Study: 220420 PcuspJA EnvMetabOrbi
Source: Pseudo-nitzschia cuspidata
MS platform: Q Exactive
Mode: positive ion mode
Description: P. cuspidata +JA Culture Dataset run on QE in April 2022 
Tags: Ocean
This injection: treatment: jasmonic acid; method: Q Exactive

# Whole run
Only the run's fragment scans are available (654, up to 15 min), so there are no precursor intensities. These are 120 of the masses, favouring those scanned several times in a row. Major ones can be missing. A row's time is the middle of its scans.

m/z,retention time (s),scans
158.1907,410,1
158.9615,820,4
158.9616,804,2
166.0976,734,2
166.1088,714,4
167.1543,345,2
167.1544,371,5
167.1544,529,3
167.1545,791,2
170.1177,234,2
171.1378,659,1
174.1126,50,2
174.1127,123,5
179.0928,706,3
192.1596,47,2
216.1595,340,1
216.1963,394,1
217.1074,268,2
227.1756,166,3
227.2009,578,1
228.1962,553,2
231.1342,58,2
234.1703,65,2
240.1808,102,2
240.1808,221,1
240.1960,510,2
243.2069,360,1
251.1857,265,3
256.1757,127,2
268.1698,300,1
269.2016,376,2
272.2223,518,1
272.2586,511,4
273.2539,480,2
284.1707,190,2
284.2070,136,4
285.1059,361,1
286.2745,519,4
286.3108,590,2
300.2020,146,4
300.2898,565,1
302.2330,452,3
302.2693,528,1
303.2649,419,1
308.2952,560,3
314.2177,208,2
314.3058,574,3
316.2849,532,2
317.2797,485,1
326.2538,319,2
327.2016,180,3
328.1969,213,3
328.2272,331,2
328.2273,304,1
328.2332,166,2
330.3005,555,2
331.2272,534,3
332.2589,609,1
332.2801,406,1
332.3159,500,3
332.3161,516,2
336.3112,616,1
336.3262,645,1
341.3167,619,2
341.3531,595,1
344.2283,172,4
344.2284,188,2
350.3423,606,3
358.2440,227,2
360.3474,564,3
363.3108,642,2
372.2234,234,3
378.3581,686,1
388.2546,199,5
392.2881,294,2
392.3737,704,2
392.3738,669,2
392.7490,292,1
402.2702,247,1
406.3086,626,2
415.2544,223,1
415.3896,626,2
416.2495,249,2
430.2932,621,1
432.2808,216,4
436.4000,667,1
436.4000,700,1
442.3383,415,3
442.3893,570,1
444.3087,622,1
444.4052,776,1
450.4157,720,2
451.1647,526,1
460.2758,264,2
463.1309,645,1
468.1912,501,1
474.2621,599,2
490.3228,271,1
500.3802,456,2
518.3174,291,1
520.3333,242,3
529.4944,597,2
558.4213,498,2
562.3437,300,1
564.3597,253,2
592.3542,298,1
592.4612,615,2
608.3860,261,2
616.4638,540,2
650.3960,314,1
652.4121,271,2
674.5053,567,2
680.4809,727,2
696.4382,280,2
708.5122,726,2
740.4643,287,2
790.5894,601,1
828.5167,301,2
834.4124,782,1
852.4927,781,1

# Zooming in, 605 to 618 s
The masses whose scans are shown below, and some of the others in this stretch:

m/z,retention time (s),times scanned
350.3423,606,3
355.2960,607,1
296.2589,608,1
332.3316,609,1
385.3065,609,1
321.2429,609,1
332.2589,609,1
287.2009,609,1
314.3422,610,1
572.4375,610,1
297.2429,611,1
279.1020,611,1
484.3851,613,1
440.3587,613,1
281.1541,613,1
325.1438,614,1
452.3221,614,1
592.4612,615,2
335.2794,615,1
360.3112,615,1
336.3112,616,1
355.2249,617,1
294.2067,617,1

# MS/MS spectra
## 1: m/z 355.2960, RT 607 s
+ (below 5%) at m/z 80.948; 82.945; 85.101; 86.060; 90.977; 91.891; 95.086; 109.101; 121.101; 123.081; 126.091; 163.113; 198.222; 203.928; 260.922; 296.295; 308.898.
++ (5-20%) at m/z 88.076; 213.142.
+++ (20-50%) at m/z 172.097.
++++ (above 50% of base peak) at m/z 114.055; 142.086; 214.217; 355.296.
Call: Likely formula C20H38N2O3 ([M+H]+, ion C20H39N2O3+). (p = 0.77).
Annotated peaks:
- 88.076 = C4H10NO+
- 114.055 = C5H8NO2+
- 123.081 = C8H11O+
- 142.086 = C7H12NO2+
- 172.097 = C8H14NO3+ loss of C12H25N
- 214.217 = C13H28NO+ loss of C7H11NO2
- 296.295 = C19H38NO+ loss of CHNO2
- 355.296 = C20H39N2O3+ precursor

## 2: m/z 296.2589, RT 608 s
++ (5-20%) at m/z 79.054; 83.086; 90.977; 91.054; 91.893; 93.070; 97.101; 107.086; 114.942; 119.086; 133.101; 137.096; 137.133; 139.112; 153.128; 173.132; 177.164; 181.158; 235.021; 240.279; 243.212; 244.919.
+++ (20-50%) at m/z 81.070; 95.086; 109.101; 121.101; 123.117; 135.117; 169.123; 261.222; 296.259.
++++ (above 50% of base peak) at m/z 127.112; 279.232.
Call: Composition C18H34NO2+; not identified further. (p = 1.00).
Annotated peaks:
- 79.054 = C6H7+
- 81.070 = C6H9+
- 83.086 = C6H11+
- 91.054 = C7H7+
- 93.070 = C7H9+
- 95.086 = C7H11+
- 97.101 = C7H13+ loss of C11H21NO2
- 107.086 = C8H11+ loss of C10H23NO2
- 109.101 = C8H13+ loss of C10H21NO2
- 119.086 = C9H11+
- 121.101 = C9H13+ loss of C9H21NO2
- 123.117 = C9H15+ loss of C9H19NO2
- 127.112 = C8H15O+ loss of C10H19NO
- 133.101 = C10H13+
- 135.117 = C10H15+ loss of C8H19NO2
- 137.096 = C9H13O+ loss of C9H21NO
- 137.133 = C10H17+ loss of C8H17NO2
- 139.112 = C9H15O+ loss of C9H19NO
- 153.128 = C10H17O+ loss of C8H17NO
- 169.123 = C10H17O2+ loss of C8H17N
- 177.164 = C13H21+ loss of C5H13NO2
- 243.212 = C18H27+ loss of 2 H2O + NH3
- 261.222 = C18H29O+ loss of H2O + NH3
- 279.232 = C18H31O2+ loss of NH3
- 296.259 = C18H34NO2+ precursor

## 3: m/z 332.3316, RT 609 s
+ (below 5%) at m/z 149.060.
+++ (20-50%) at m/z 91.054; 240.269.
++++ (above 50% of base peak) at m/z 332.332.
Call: Tentatively Benzyl-dimethyl-tetradecylammonium, CCCCCCCCCCCCCC[N+](C)(C)Cc1ccccc1 or a related isomer (C23H42N, [M]+). (p = 0.63). Class: Benzene and substituted derivatives.
Annotated peaks:
- 91.054 = C7H7+
- 240.269 = C16H34N+ loss of C7H8
- 332.332 = C23H42N+ precursor

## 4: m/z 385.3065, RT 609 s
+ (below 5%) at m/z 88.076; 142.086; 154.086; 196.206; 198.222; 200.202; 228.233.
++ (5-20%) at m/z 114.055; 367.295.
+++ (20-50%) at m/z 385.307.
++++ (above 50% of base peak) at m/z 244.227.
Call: Likely formula C21H40N2O4 ([M+H]+, ion C21H41N2O4+). (p = 0.72).
Chance of each structure:
- 0.17 CCCC(CC(N)=O)C(=O)NC(CC1CCCCC1)C(O)C(O)CC(C)C as [M+H]+
- 0.09 Ethyl tumonoate a, CCCCCCCC=C(C)C(O)C(C)C(=O)N1CCCC1C(=O)OCC as [M+NH4]+
- 0.74 none of these
Annotated peaks:
- 114.055 = C5H8NO2+
- 142.086 = C7H12NO2+
- 244.227 = C14H30NO2+ loss of C7H11NO2
- 385.307 = C21H41N2O4+ precursor

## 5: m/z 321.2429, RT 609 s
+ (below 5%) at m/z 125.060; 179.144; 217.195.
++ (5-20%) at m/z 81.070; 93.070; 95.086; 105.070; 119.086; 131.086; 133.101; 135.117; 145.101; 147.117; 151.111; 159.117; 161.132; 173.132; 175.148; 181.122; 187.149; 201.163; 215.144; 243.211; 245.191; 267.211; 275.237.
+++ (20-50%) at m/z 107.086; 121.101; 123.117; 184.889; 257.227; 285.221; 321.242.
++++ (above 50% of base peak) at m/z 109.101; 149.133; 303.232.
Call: Composition C20H33O3+; not identified further. (p = 1.00). Class: Prenol lipids.
Annotated peaks:
- 81.070 = C6H9+
- 93.070 = C7H9+
- 95.086 = C7H11+
- 105.070 = C8H9+
- 107.086 = C8H11+
- 109.101 = C8H13+
- 119.086 = C9H11+
- 121.101 = C9H13+
- 123.117 = C9H15+ loss of C11H18O3
- 125.060 = C7H9O2+ loss of C13H24O
- 131.086 = C10H11+ loss of C10H22O3
- 133.101 = C10H13+ loss of C10H20O3
- 135.117 = C10H15+ loss of C10H18O3
- 145.101 = C11H13+ loss of C9H20O3
- 147.117 = C11H15+ loss of C9H18O3
- 149.133 = C11H17+ loss of C9H16O3
- 151.111 = C10H15O+ loss of C10H18O2
- 159.117 = C12H15+ loss of C8H18O3
- 161.132 = C12H17+ loss of C8H16O3
- 173.132 = C13H17+ loss of C7H16O3
- 175.148 = C13H19+ loss of C7H14O3
- 179.144 = C12H19O+ loss of C8H14O2
- 181.122 = C11H17O2+ loss of C9H16O
- 187.149 = C14H19+ loss of C6H14O3
- 201.163 = C15H21+ loss of C5H12O3
- 217.195 = C16H25+ loss of C4H8O3
- 243.211 = C18H27+ loss of C2H6O3
- 245.191 = C17H25O+ loss of C3H8O2
- 257.227 = C19H29+ loss of CH2O2 + H2O
- 267.211 = C20H27+ loss of 3 H2O
- 275.237 = C19H31O+ loss of CH2O2
- 285.221 = C20H29O+ loss of 2 H2O
- 303.232 = C20H31O2+ loss of H2O
- 321.242 = C20H33O3+ precursor

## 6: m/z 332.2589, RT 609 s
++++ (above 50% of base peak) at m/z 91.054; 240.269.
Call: Composition C21H34NO2+; not identified further. (p = 0.99).
Annotated peaks:
- 91.054 = C7H7+

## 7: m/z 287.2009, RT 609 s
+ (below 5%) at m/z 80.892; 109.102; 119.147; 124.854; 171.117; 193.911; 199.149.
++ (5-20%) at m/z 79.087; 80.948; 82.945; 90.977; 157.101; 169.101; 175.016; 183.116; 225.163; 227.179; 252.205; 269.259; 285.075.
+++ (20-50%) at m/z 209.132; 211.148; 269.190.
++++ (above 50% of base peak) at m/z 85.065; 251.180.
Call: Likely formula C19H26O2 ([M+H]+, ion C19H27O2+). (p = 0.84).
Chance of each structure for C19H26O2 [M+H]+:
- 0.07 CC12CCC3C(=CC=C4CC(O)CCC43C)C1CCC2=O
- 0.04 19-Nor-4-hydroxyabieta-8,11,13-trien-7-one, CC(C)c1ccc2c(c1)C(=O)CC1C(C)(O)CCCC21C
- 0.89 none of these
Annotated peaks:
- 85.065 = C5H9O+
- 109.102 = C8H13+ loss of C11H14O2
- 157.101 = C12H13+ loss of C7H14O2
- 169.101 = C13H13+ loss of C6H14O2
- 183.116 = C14H15+ loss of C5H12O2
- 199.149 = C15H19+ loss of C4H8O2
- 209.132 = C16H17+
- 211.148 = C16H19+ loss of C3H8O2
- 225.163 = C17H21+ loss of C2H6O2
- 227.179 = C17H23+ loss of C2H4O2
- 251.180 = C19H23+ loss of 2 H2O
- 269.190 = C19H25O+ loss of H2O

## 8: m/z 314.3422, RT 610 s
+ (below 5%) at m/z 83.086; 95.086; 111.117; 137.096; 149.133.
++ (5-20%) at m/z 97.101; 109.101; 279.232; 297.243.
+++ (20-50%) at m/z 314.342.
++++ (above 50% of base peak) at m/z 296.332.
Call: Likely the lipid SPB 20:0;O (C20H43NO, [M+H]+). (p = 0.72).
Annotated peaks:
- 83.086 = C6H11+
- 97.101 = C7H13+
- 109.101 = C8H13+
- 296.332 = C20H42N+ loss of H2O
- 314.342 = C20H44NO+ precursor

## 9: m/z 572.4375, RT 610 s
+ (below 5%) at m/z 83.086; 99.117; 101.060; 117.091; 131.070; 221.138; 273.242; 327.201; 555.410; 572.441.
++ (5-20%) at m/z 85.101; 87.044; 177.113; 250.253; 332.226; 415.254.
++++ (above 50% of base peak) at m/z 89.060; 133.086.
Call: Tentatively CCCCCCCCCCOCCOCCOCCOCCOCCOCCOCCOCCOCCO or a related isomer (C28H58O10, [M+NH4]+). (p = 0.51). Class: Organooxygen compounds.
Annotated peaks:
- 85.101 = C6H13+
- 87.044 = C4H7O2+
- 89.060 = C4H9O2+
- 133.086 = C6H13O3+
- 177.113 = C8H17O4+
- 221.138 = C10H21O5+
- 250.253 = C17H32N+
- 415.254 = C18H39O10+ loss of C10H23N
- 555.410 = C28H59O10+ loss of NH3
- 572.441 = C28H62NO10+ precursor

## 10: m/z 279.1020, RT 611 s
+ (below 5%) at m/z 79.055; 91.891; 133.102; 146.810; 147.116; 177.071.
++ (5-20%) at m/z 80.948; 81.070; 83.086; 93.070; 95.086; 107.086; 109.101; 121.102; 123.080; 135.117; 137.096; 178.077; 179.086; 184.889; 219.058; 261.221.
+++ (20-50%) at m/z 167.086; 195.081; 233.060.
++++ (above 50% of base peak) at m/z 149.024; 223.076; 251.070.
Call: Precursor loses C2H4 to 251.070, C2H6O to 233.060. Formula candidates: C18H15O3+, score 0.89. Under C18H15O3+: assigned product ions: 251.070 C16H11O3+, 233.060 C16H9O2+, 223.076 C15H11O2+, 195.081 C14H11O+, 179.086 C14H11+, 167.086 C13H11+, 149.024 C8H5O3+, 93.070 C7H9+, 81.070 C6H9+, 79.055 C6H7+.

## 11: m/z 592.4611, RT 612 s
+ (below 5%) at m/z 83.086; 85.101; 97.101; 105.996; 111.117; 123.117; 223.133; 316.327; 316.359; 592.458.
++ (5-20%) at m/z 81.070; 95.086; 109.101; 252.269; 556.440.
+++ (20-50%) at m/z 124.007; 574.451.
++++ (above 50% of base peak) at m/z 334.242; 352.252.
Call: Likely formula C32H65NO6S ([M+H]+, ion C32H66NO6S+). (p = 0.94). Class: Fatty Acyls.
Chance of each structure for C32H65NO6S [M+H]+:
- 0.23 CC(C)CCCCCCCCCCCC(O)C(CS(=O)(=O)O)NC(=O)C(O)CCCCCCCCCCC(C)C
- 0.03 CCCCCCCCCCCCCCC(O)C(CS(=O)(=O)O)NC(=O)C(O)CCCCCCCCCCCCC
- 0.74 none of these
Annotated peaks:
- 81.070 = C6H9+
- 83.086 = C6H11+
- 95.086 = C7H11+
- 97.101 = C7H13+
- 109.101 = C8H13+
- 123.117 = C9H15+
- 124.007 = C2H6NO3S+
- 252.269 = C17H34N+
- 334.242 = C17H36NO3S+
- 352.252 = C17H38NO4S+
- 556.440 = C32H62NO4S+ loss of 2 H2O
- 574.451 = C32H64NO5S+ loss of H2O
- 592.458 = C32H66NO6S+ precursor

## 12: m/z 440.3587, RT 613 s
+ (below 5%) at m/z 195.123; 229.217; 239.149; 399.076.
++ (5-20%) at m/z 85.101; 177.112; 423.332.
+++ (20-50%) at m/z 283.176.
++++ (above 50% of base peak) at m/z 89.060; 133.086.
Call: Likely formula C22H46O7 ([M+NH4]+, ion C22H50NO7+). (p = 0.99). Class: Organooxygen compounds.
Chance of each structure for C22H46O7 [M+NH4]+:
- 0.45 CCCCCCCCCCOCCOCCOCCOCCOCCOCCO
- 0.06 CC(C)CCCCCCCOCCOCCOCCOCCOCCOCCO
- 0.49 none of these
Annotated peaks:
- 85.101 = C6H13+
- 89.060 = C4H9O2+
- 133.086 = C6H13O3+
- 177.112 = C8H17O4+
- 283.176 = C12H27O7+ loss of C10H23N
- 423.332 = C22H47O7+ loss of NH3

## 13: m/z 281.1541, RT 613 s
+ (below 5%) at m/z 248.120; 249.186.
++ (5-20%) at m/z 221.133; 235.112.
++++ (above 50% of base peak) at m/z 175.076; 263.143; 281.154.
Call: Likely formula C19H20O2 ([M+H]+, ion C19H21O2+). (p = 0.84).
Annotated peaks:
- 175.076 = C11H11O2+ loss of C8H10
- 221.133 = C17H17+ loss of C2H4O2
- 235.112 = C17H15O+ loss of C2H6O
- 263.143 = C19H19O+ loss of H2O
- 281.154 = C19H21O2+ precursor

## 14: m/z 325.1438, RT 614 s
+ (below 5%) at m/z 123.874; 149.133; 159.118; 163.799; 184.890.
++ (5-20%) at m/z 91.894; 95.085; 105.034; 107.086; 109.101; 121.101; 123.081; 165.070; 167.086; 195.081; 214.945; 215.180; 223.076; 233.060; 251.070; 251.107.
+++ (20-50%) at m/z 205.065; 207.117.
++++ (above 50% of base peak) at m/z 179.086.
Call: Likely formula C20H20O4 ([M+H]+, ion C20H21O4+). (p = 0.83).
Chance of each structure for C20H20O4 [M+H]+:
- 0.06 CCOC(=O)C1(C(=O)OCC)Cc2ccccc2-c2ccccc21 (in silico)
- 0.04 diethyl (E)-2,3-diphenylbut-2-enedioate, CCOC(=O)C(=C(C(=O)OCC)c1ccccc1)c1ccccc1
- 0.03 CCOC(=O)C1c2ccccc2-c2ccccc2C1C(=O)OCC (in silico)
- 0.87 none of these
Annotated peaks:
- 95.085 = C7H11+
- 105.034 = C7H5O+
- 107.086 = C8H11+
- 109.101 = C8H13+
- 121.101 = C9H13+
- 123.081 = C8H11O+
- 159.118 = C12H15+ loss of C8H6O4
- 165.070 = C13H9+ loss of C7H12O4
- 167.086 = C13H11+ loss of C7H10O4
- 179.086 = C14H11+ loss of C6H10O4
- 195.081 = C14H11O+ loss of C6H10O3
- 205.065 = C15H9O+ loss of C5H12O3
- 207.117 = C16H15+ loss of C4H6O4
- 223.076 = C15H11O2+ loss of C5H10O2
- 251.070 = C16H11O3+ loss of C4H10O
- 251.107 = C17H15O2+ loss of C3H6O2

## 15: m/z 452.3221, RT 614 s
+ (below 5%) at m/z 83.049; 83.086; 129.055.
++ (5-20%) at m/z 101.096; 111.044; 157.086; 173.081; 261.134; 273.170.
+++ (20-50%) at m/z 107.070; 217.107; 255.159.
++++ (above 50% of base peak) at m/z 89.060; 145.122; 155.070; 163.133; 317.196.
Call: [M+NH4]+ of C22H42O8, probably Bis[2-(2-butoxyethoxy)ethyl] hexandioate, CCCCOCCOCCOC(=O)CCCCC(=O)OCCOCCOCCCC. (p = 0.78).
Chance of each structure for C22H42O8 [M+NH4]+:
- 0.78 Bis[2-(2-butoxyethoxy)ethyl] hexandioate, CCCCOCCOCCOC(=O)CCCCC(=O)OCCOCCOCCCC
- 0.22 none of these
Annotated peaks:
- 83.086 = C6H11+
- 89.060 = C4H9O2+
- 101.096 = C6H13O+ (piece *CCOCCCC)
- 107.070 = C4H11O3+
- 111.044 = C6H7O2+
- 145.122 = C8H17O2+ (piece *CCOCCOCCCC)
- 155.070 = C8H11O3+
- 157.086 = C8H13O3+
- 163.133 = C8H19O3+ (piece *OCCOCCOCCCC)
- 173.081 = C8H13O4+
- 217.107 = C10H17O5+

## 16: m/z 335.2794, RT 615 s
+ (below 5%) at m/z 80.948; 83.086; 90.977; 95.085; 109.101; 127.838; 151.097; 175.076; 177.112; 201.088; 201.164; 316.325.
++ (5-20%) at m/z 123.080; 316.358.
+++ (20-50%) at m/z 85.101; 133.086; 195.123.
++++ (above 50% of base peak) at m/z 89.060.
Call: Likely formula C18H38O5 ([M+H]+, ion C18H39O5+). (p = 0.96). Class: Organooxygen compounds.
Chance of each structure for C18H38O5 [M+H]+:
- 0.44 2-[2-[2-(2-decoxyethoxy)ethoxy]ethoxy]ethanol, CCCCCCCCCCOCCOCCOCCOCCO
- 0.04 2-[2-[2-[2-(8-methylnonoxy)ethoxy]ethoxy]ethoxy]ethanol, CC(C)CCCCCCCOCCOCCOCCOCCO
- 0.03 2-[2-[2-[2-(3-methylnonoxy)ethoxy]ethoxy]ethoxy]ethanol, CCCCCCC(C)CCOCCOCCOCCOCCO
- 0.49 none of these
Annotated peaks:
- 83.086 = C6H11+
- 85.101 = C6H13+
- 123.080 = C8H11O+
- 151.097 = C6H15O4+ loss of C12H24O
- 195.123 = C8H19O5+ loss of C10H20

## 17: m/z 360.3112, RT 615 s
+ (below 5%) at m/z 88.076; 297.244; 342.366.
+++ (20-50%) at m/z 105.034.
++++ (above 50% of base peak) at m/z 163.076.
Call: Formula candidates: C20H42NO4+, score 0.86.

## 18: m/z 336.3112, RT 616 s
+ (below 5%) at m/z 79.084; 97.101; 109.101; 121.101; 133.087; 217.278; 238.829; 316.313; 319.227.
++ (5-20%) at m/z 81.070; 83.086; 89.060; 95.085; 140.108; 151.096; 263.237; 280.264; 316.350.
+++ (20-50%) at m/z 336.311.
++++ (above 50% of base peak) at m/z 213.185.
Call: Best ion formula, uncertain: C18H42NO4+. The call may need more than this one scan. Some main peaks are unassigned, so the spectrum may be mixed.

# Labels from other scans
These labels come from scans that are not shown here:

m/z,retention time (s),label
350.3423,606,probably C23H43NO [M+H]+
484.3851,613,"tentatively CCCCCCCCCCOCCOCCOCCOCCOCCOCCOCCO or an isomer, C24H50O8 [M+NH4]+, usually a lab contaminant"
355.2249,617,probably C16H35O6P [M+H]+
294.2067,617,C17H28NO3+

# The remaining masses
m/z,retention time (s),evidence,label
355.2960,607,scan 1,probably C20H38N2O3 [M+H]+
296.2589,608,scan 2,C18H34NO2+
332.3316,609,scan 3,"tentatively Benzyl-dimethyl-tetradecylammonium or an isomer, C23H42N [M]+, usually a lab contaminant"
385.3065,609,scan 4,probably C21H40N2O4 [M+H]+
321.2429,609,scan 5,C20H33O3+
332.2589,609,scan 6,C21H34NO2+
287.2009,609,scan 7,probably C19H26O2 [M+H]+
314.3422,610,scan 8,"likely SPB 20:0;O, C20H43NO [M+H]+"
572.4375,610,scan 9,"tentatively CCCCCCCCCCOCCOCCOCCOCCOCCOCCOCCOCCOCCO or an isomer, C28H58O10 [M+NH4]+, usually a lab contaminant"
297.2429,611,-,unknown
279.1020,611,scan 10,unknown
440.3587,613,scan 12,probably C22H46O7 [M+NH4]+
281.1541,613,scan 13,probably C19H20O2 [M+H]+
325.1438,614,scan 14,probably C20H20O4 [M+H]+
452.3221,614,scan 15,"likely Bis[2-(2-butoxyethoxy)ethyl] hexandioate, C22H42O8 [M+NH4]+, usually a lab contaminant"
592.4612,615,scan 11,probably C32H65NO6S [M+H]+
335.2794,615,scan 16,probably C18H38O5 [M+H]+
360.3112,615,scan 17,unknown
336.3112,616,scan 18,tentatively C18H42NO4+ (the spectrum may be mixed)